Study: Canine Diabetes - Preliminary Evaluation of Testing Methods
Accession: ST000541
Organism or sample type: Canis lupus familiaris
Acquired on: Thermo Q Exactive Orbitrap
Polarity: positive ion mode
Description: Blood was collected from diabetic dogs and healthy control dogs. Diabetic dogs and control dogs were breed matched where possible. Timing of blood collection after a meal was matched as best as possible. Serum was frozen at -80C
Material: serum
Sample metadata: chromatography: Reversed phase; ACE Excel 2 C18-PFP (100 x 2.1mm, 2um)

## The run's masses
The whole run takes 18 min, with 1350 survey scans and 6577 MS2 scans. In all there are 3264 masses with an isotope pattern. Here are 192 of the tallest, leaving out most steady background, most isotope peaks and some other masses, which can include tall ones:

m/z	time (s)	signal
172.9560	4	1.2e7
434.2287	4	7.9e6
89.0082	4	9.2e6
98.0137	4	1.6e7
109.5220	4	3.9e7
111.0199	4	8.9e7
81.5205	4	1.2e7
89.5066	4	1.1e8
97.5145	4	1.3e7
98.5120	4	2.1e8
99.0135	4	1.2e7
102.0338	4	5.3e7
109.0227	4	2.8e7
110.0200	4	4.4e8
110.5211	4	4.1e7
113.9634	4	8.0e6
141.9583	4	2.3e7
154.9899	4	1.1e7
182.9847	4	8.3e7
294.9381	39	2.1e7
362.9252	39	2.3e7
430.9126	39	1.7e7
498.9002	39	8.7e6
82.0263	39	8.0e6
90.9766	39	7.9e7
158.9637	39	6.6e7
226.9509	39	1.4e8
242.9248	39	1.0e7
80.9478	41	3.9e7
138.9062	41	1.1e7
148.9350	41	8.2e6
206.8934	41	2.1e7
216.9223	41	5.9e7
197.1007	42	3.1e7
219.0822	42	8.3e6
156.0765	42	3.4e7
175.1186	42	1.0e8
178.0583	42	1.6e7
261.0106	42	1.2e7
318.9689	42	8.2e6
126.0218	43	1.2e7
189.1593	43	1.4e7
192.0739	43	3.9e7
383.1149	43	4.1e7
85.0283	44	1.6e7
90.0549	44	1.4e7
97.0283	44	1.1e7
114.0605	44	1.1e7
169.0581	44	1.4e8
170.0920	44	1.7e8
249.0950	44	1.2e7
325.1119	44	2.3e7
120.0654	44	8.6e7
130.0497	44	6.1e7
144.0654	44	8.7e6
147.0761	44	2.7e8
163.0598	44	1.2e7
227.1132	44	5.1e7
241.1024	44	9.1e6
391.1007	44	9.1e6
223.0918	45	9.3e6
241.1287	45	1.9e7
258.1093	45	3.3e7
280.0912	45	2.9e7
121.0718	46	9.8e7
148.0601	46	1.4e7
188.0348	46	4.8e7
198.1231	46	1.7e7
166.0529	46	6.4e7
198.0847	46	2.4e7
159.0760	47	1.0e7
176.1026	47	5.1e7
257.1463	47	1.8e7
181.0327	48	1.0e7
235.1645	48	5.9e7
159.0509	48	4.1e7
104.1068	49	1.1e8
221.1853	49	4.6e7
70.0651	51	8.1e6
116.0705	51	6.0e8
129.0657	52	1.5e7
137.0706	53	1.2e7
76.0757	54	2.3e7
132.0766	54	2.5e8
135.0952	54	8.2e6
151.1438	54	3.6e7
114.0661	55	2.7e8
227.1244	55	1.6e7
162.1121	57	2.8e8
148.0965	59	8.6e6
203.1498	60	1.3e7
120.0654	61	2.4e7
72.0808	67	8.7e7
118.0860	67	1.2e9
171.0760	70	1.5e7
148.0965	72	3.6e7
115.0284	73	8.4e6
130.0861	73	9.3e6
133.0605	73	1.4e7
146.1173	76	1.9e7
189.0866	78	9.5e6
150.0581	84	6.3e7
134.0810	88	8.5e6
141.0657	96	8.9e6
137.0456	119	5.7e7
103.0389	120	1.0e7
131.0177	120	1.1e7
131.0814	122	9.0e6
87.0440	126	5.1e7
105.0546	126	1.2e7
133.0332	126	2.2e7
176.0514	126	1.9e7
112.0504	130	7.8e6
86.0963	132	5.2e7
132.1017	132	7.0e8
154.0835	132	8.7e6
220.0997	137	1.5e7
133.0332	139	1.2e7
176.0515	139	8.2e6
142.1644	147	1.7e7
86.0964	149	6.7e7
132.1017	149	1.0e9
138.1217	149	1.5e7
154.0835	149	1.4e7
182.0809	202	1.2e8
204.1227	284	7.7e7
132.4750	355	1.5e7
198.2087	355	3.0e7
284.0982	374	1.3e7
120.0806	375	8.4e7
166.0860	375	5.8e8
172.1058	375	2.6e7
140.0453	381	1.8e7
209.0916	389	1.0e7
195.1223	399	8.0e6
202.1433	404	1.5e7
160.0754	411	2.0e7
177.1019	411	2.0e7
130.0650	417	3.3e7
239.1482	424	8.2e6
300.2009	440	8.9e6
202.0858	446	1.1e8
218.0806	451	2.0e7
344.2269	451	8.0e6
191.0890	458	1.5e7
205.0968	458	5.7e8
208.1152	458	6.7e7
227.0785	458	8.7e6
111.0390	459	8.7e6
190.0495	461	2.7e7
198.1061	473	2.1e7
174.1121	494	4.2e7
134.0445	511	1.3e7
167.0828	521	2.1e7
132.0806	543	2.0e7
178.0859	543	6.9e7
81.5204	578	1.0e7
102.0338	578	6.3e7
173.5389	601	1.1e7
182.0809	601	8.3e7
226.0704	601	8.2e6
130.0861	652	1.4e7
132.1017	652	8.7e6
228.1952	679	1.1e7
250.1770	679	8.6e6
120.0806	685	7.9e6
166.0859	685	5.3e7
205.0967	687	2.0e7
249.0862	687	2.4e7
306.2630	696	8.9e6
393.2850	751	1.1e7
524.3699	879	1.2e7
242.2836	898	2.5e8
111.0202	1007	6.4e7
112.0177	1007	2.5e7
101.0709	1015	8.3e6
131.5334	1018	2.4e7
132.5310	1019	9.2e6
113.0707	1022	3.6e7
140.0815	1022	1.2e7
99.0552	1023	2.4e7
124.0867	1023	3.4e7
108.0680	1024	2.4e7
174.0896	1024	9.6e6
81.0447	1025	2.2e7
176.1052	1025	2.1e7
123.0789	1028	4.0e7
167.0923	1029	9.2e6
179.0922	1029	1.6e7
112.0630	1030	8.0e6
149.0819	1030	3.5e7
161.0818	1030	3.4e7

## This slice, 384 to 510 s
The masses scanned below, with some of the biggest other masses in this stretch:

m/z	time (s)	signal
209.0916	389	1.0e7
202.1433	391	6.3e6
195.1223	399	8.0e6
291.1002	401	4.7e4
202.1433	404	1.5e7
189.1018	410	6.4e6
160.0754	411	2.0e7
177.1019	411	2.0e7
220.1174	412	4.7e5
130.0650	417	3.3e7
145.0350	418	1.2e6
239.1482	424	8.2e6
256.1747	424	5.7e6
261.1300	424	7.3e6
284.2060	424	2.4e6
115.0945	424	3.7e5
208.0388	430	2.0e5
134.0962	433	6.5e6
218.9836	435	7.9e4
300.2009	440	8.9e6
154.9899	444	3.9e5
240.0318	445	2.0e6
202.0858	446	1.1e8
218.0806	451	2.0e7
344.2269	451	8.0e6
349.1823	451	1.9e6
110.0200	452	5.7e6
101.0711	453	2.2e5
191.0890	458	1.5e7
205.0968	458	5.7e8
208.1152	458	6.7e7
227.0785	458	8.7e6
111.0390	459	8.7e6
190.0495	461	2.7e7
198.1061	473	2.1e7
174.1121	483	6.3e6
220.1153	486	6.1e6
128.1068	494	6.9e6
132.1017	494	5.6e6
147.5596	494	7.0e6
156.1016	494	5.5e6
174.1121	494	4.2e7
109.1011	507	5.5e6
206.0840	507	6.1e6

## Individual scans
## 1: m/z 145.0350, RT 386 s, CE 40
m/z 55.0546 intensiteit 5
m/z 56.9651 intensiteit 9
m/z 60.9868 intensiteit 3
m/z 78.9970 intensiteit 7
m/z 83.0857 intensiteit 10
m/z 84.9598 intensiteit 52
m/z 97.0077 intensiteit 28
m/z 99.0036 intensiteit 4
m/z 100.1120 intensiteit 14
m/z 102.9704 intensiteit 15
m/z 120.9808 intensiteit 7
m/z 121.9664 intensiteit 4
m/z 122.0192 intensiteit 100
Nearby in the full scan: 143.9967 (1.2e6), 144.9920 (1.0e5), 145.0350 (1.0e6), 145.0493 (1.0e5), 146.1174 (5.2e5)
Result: No formula scored well. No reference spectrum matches.

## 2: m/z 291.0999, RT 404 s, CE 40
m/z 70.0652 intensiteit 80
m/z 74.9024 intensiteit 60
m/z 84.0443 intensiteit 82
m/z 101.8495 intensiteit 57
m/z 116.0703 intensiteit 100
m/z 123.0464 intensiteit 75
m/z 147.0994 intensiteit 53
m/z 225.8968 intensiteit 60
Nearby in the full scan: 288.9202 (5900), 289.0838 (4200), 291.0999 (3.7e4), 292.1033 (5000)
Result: Best ion formula, uncertain: C11H19N2O5S+.
Possible structures for C11H18N2O5S [M+H]+ (probability):
  CS(=O)CCC(NC=O)C(=O)N1CCCC1C(=O)O (in silico), p=0.18
  none of these, p=0.82
Peak assignments:
  70.0652 C4H8N+
  84.0443 C4H6NO+
  116.0703 C5H10NO2+
  123.0464 C4H11O2S+

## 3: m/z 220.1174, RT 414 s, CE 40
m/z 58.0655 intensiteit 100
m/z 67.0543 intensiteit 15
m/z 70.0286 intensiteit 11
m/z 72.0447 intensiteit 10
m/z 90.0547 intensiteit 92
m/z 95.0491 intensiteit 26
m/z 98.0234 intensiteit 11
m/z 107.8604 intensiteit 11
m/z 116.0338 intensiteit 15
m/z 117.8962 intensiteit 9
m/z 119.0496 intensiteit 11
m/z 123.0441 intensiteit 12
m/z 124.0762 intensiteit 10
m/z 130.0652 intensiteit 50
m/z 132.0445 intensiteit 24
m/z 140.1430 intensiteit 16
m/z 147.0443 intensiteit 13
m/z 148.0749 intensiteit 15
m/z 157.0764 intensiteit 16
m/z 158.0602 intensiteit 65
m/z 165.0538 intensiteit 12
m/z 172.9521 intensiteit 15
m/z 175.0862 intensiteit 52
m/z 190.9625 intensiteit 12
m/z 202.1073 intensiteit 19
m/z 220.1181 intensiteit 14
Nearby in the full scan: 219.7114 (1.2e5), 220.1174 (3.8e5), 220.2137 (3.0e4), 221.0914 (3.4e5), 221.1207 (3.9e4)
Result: Tentatively pantothenic acid, CC(C)(CO)C(O)C(=O)NCCC(=O)O (C9H17NO5, [M+H]+).
Possible structures for C9H17NO5 [M+H]+ (probability):
  pantothenic acid, CC(C)(CO)C(O)C(=O)NCCC(=O)O, p=0.56
  none of these, p=0.44
Peak assignments:
  58.0655 C3H8N+
  67.0543 C5H7+
  70.0286 C3H4NO+
  72.0447 C3H6NO+
  90.0547 C3H8NO2+
  95.0491 C6H7O+
  98.0234 C4H4NO2+
  116.0338 C4H6NO3+
  119.0496 C8H7O+
  123.0441 C7H7O2+
  124.0762 C7H10NO+
  130.0652 C9H8N+
  132.0445 C8H6NO+
  148.0749 C9H10NO+
  202.1073 C9H16NO4+ (H2O lost)
  220.1181 C9H18NO5+ (precursor)

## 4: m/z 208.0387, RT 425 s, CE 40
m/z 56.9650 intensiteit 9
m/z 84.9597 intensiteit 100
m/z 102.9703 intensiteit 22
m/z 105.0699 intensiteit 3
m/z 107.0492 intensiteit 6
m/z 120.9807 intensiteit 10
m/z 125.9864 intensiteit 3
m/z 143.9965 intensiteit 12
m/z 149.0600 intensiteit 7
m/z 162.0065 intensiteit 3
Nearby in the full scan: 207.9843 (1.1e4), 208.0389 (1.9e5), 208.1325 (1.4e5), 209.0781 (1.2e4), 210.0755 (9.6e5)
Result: Reads as inorganic or metal-containing ion.

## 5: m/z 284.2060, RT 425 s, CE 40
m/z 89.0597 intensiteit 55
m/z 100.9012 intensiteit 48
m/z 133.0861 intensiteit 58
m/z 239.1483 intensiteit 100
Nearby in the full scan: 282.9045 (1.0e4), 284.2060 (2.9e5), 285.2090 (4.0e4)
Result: Best ion formula, uncertain: C12H30NO6+. The call may need more than this one scan.
Peak assignments:
  89.0597 C4H9O2+
  133.0861 C6H13O3+
  239.1483 C10H23O6+ (C2H7N lost)

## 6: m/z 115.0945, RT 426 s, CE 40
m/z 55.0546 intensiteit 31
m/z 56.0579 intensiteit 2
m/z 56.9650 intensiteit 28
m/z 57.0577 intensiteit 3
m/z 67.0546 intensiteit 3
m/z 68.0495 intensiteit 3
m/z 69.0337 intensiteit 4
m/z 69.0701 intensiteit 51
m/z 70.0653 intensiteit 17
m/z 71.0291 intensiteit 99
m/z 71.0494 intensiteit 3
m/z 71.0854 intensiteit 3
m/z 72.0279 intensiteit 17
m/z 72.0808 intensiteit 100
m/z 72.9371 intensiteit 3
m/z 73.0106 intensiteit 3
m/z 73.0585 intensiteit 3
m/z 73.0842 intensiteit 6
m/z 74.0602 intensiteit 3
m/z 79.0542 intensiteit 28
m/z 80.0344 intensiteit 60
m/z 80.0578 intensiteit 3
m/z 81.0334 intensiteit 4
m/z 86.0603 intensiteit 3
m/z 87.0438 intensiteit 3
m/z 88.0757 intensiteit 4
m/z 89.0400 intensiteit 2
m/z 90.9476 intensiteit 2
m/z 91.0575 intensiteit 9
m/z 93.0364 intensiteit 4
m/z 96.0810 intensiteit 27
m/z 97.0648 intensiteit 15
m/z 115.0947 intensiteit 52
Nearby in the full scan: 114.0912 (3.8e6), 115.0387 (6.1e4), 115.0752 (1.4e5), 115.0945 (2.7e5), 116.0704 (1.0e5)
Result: C6H12NO+; most likely C6H11NO as [M+H]+. No structure assigned. The selected precursor is its M+1 isotope peak. The spectrum may be mixed.

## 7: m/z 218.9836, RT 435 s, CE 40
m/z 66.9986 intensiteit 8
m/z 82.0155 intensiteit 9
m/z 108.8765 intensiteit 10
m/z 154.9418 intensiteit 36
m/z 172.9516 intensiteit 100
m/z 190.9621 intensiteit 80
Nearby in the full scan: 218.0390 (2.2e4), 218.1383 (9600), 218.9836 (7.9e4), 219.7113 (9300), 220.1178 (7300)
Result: Reads as inorganic or metal-containing ion.

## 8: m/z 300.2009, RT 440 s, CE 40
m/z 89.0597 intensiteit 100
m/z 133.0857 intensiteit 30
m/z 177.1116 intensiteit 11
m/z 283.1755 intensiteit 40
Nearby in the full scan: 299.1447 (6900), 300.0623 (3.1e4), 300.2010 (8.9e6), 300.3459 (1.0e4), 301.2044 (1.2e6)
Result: [M+NH4]+ of C12H26O7: Hexaethylene glycol, OCCOCCOCCOCCOCCOCCO. Likely class: Organooxygen compounds.
Possible structures for C12H26O7 [M+NH4]+ (probability):
  Hexaethylene glycol, OCCOCCOCCOCCOCCOCCO, p=0.94
  none of these, p=0.06
Peak assignments:
  89.0597 C4H9O2+ (*CCOCCO)
  133.0857 C6H13O3+ (*CCOCCOCCO)
  283.1755 C12H27O7+ (NH3 lost)

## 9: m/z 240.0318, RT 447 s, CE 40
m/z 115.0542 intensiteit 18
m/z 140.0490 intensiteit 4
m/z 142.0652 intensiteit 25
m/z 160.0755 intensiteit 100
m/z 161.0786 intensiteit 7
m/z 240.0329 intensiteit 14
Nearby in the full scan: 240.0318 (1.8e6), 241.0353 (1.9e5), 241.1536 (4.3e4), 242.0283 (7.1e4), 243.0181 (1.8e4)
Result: C10H10NO4S+; most likely C10H9NO4S as [M+H]+. No structure assigned.
Possible structures for C10H9NO4S [M+H]+ (probability):
  Cc1cc(OS(=O)(=O)O)nc2ccccc12 (in silico), p=0.09
  quinolin-2-ylmethyl hydrogen sulfate, O=S(=O)(O)OCc1ccc2ccccc2n1 (in silico), p=0.04
  none of these, p=0.87
Peak assignments:
  115.0542 C9H7+
  142.0652 C10H8N+ (H2O4S lost)
  160.0755 C10H10NO+ (SO3 lost)
  240.0329 C10H10NO4S+ (precursor)

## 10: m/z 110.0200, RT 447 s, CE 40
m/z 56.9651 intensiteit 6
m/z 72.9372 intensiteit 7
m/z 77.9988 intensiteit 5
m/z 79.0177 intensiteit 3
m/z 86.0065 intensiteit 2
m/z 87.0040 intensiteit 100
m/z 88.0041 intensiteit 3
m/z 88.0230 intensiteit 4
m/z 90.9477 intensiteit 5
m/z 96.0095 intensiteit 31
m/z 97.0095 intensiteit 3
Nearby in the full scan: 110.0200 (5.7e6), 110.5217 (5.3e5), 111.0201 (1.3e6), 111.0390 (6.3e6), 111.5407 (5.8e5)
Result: Reads as inorganic or metal-containing ion. This scan alone may not settle the call.

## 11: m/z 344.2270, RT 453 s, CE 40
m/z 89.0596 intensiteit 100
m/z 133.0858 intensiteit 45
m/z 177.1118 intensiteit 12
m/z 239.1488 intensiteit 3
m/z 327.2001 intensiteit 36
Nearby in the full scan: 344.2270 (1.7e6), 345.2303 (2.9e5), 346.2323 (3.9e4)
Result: [M+NH4]+ of C14H30O8: heptaethylene glycol, OCCOCCOCCOCCOCCOCCOCCO. Likely class: Organooxygen compounds.
Possible structures for C14H30O8 [M+NH4]+ (probability):
  heptaethylene glycol, OCCOCCOCCOCCOCCOCCOCCO, p=0.96
  none of these, p=0.04
Peak assignments:
  89.0596 C4H9O2+ (*CCOCCO)
  133.0858 C6H13O3+ (*CCOCCOCCO)
  177.1118 C8H17O4+ (*CCOCCOCCOCCO)
  327.2001 C14H31O8+ (NH3 lost)

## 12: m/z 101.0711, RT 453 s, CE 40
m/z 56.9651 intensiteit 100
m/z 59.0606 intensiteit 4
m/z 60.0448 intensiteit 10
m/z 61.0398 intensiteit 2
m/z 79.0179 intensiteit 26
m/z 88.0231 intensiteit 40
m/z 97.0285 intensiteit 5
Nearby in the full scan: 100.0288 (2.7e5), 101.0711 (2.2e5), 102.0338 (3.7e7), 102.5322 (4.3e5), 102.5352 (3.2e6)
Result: Best ion formula, uncertain: C4H9N2O+. The call may need more than this one scan. Some main peaks are unassigned, so the spectrum may be mixed. The spectrum may be mixed.

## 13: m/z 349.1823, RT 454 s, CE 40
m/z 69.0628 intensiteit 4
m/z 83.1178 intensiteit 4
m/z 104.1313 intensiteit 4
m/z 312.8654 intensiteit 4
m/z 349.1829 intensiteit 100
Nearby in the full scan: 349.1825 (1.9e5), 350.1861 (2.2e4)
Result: Appears at about the same time as scan 11, and together they fit one molecule, C14H30O8, as [M+NH4]+ there and [M+Na]+ here. The ion is then C14H30NaO8+.

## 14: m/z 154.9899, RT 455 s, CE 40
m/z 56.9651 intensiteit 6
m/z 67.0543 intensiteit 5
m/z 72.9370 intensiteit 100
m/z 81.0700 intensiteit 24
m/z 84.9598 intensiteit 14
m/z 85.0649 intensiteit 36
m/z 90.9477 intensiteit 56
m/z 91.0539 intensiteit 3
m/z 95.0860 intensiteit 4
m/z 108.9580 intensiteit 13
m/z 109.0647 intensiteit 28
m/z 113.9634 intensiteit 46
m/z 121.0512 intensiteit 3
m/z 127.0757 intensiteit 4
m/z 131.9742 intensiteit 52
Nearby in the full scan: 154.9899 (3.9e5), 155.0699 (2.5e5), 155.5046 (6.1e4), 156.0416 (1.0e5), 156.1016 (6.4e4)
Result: Reads as inorganic or metal-containing ion. The spectrum may be mixed.

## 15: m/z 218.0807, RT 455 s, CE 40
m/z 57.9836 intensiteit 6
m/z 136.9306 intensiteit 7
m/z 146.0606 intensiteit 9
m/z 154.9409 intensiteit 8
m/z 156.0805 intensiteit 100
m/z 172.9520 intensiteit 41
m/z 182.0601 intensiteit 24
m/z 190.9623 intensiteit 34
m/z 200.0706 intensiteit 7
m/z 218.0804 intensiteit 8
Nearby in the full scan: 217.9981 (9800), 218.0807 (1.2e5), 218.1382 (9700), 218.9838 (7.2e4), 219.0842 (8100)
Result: C12H12NO3+; most likely C12H11NO3 as [M+H]+. No structure assigned. The call may need more than this one scan.
Possible structures for C12H11NO3 [M+H]+ (probability):
  3-hydroxy-3-quinolin-8-ylpropanoic acid, O=C(O)CC(O)c1cccc2cccnc12, p=0.14
  3-hydroxy-3-quinolin-2-ylpropanoic acid, O=C(O)CC(O)c1ccc2ccccc2n1, p=0.07
  none of these, p=0.79
Peak assignments:
  146.0606 C9H8NO+ (C3H4O2 lost)
  156.0805 C11H10N+ (CH2O3 lost)
  182.0601 C12H8NO+ (2 H2O lost)
  200.0706 C12H10NO2+ (H2O lost)
  218.0804 C12H12NO3+ (precursor)

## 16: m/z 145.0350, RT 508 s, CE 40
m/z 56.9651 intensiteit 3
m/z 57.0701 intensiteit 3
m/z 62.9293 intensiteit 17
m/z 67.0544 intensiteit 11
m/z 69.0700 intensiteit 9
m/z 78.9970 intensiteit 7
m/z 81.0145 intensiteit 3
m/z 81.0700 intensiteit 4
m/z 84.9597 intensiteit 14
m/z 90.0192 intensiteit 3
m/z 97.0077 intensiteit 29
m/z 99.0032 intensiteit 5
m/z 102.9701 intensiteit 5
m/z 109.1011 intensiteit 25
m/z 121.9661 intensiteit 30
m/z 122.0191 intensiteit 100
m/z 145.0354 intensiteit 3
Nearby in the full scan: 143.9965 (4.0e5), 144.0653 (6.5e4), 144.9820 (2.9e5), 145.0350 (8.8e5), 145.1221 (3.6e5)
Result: No formula scored well. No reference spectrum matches.

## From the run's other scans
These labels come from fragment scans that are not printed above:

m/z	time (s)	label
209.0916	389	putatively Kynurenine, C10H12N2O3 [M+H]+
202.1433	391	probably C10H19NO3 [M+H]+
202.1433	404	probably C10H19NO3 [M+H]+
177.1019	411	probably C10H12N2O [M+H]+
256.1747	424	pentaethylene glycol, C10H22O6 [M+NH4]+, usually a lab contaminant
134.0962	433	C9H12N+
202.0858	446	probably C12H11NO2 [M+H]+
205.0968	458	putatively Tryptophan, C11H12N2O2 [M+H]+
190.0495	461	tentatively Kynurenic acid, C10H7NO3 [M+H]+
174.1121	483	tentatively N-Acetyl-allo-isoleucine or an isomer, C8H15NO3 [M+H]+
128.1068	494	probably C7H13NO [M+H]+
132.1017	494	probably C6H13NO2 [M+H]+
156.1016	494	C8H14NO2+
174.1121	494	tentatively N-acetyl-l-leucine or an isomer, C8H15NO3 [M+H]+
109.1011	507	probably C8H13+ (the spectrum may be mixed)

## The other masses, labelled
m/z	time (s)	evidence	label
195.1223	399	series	probably an ethoxylated polymer, one of a series 44.026 Da apart in neutral mass
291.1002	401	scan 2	tentatively C11H19N2O5S+
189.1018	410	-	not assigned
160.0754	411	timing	probably [M+H-NH3]+ of the molecule that gives 177.1019 (C10H12N2O)
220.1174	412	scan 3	tentatively pantothenic acid, C9H17NO5 [M+H]+
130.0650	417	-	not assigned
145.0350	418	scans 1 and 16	not assigned
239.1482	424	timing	probably [M+H]+ of the molecule that gives 256.1747 (pentaethylene glycol), usually a lab contaminant
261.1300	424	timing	probably [M+Na]+ of the molecule that gives 256.1747 (pentaethylene glycol), usually a lab contaminant
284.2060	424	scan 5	tentatively C12H30NO6+
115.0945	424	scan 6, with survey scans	probably an isotope peak of 114.0912
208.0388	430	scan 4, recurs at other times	probably an inorganic or metal-containing ion (perhaps background, or a peak's tail)
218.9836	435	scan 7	probably an inorganic or metal-containing ion
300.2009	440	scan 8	Hexaethylene glycol, C12H26O7 [M+NH4]+, usually a lab contaminant
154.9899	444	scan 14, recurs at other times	probably an inorganic or metal-containing ion (perhaps background, or a peak's tail)
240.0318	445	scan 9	probably C10H9NO4S [M+H]+
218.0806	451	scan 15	probably C12H11NO3 [M+H]+
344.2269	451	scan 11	heptaethylene glycol, C14H30O8 [M+NH4]+, usually a lab contaminant
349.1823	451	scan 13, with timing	probably [M+Na]+ of the molecule that gives 344.2269 (heptaethylene glycol), usually a lab contaminant
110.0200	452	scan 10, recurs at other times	probably an inorganic or metal-containing ion (perhaps background, or a peak's tail)
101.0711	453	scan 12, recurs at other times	tentatively C4H9N2O+ (the spectrum may be mixed) (perhaps background, or a peak's tail)
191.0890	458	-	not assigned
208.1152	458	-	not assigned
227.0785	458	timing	probably [M+Na]+ of the molecule that gives 205.0968 (putatively Tryptophan)
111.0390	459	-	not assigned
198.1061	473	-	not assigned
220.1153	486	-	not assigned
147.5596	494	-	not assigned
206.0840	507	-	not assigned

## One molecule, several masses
- At 411 s, 2 masses probably come from one molecule, C10H12N2O: 177.1019 [M+H]+ and 160.0754 [M+H-NH3]+.
- At 424 s, 3 masses probably come from one molecule, pentaethylene glycol (C10H22O6), usually a lab contaminant: 256.1747 [M+NH4]+, 239.1482 [M+H]+ and 261.1300 [M+Na]+.
- At 451 s, 2 masses probably come from one molecule, heptaethylene glycol (C14H30O8), usually a lab contaminant: 344.2269 [M+NH4]+ and 349.1823 [M+Na]+.
- At 458 s, 2 masses probably come from one molecule, putatively Tryptophan (C11H12N2O2): 205.0968 [M+H]+ and 227.0785 [M+Na]+.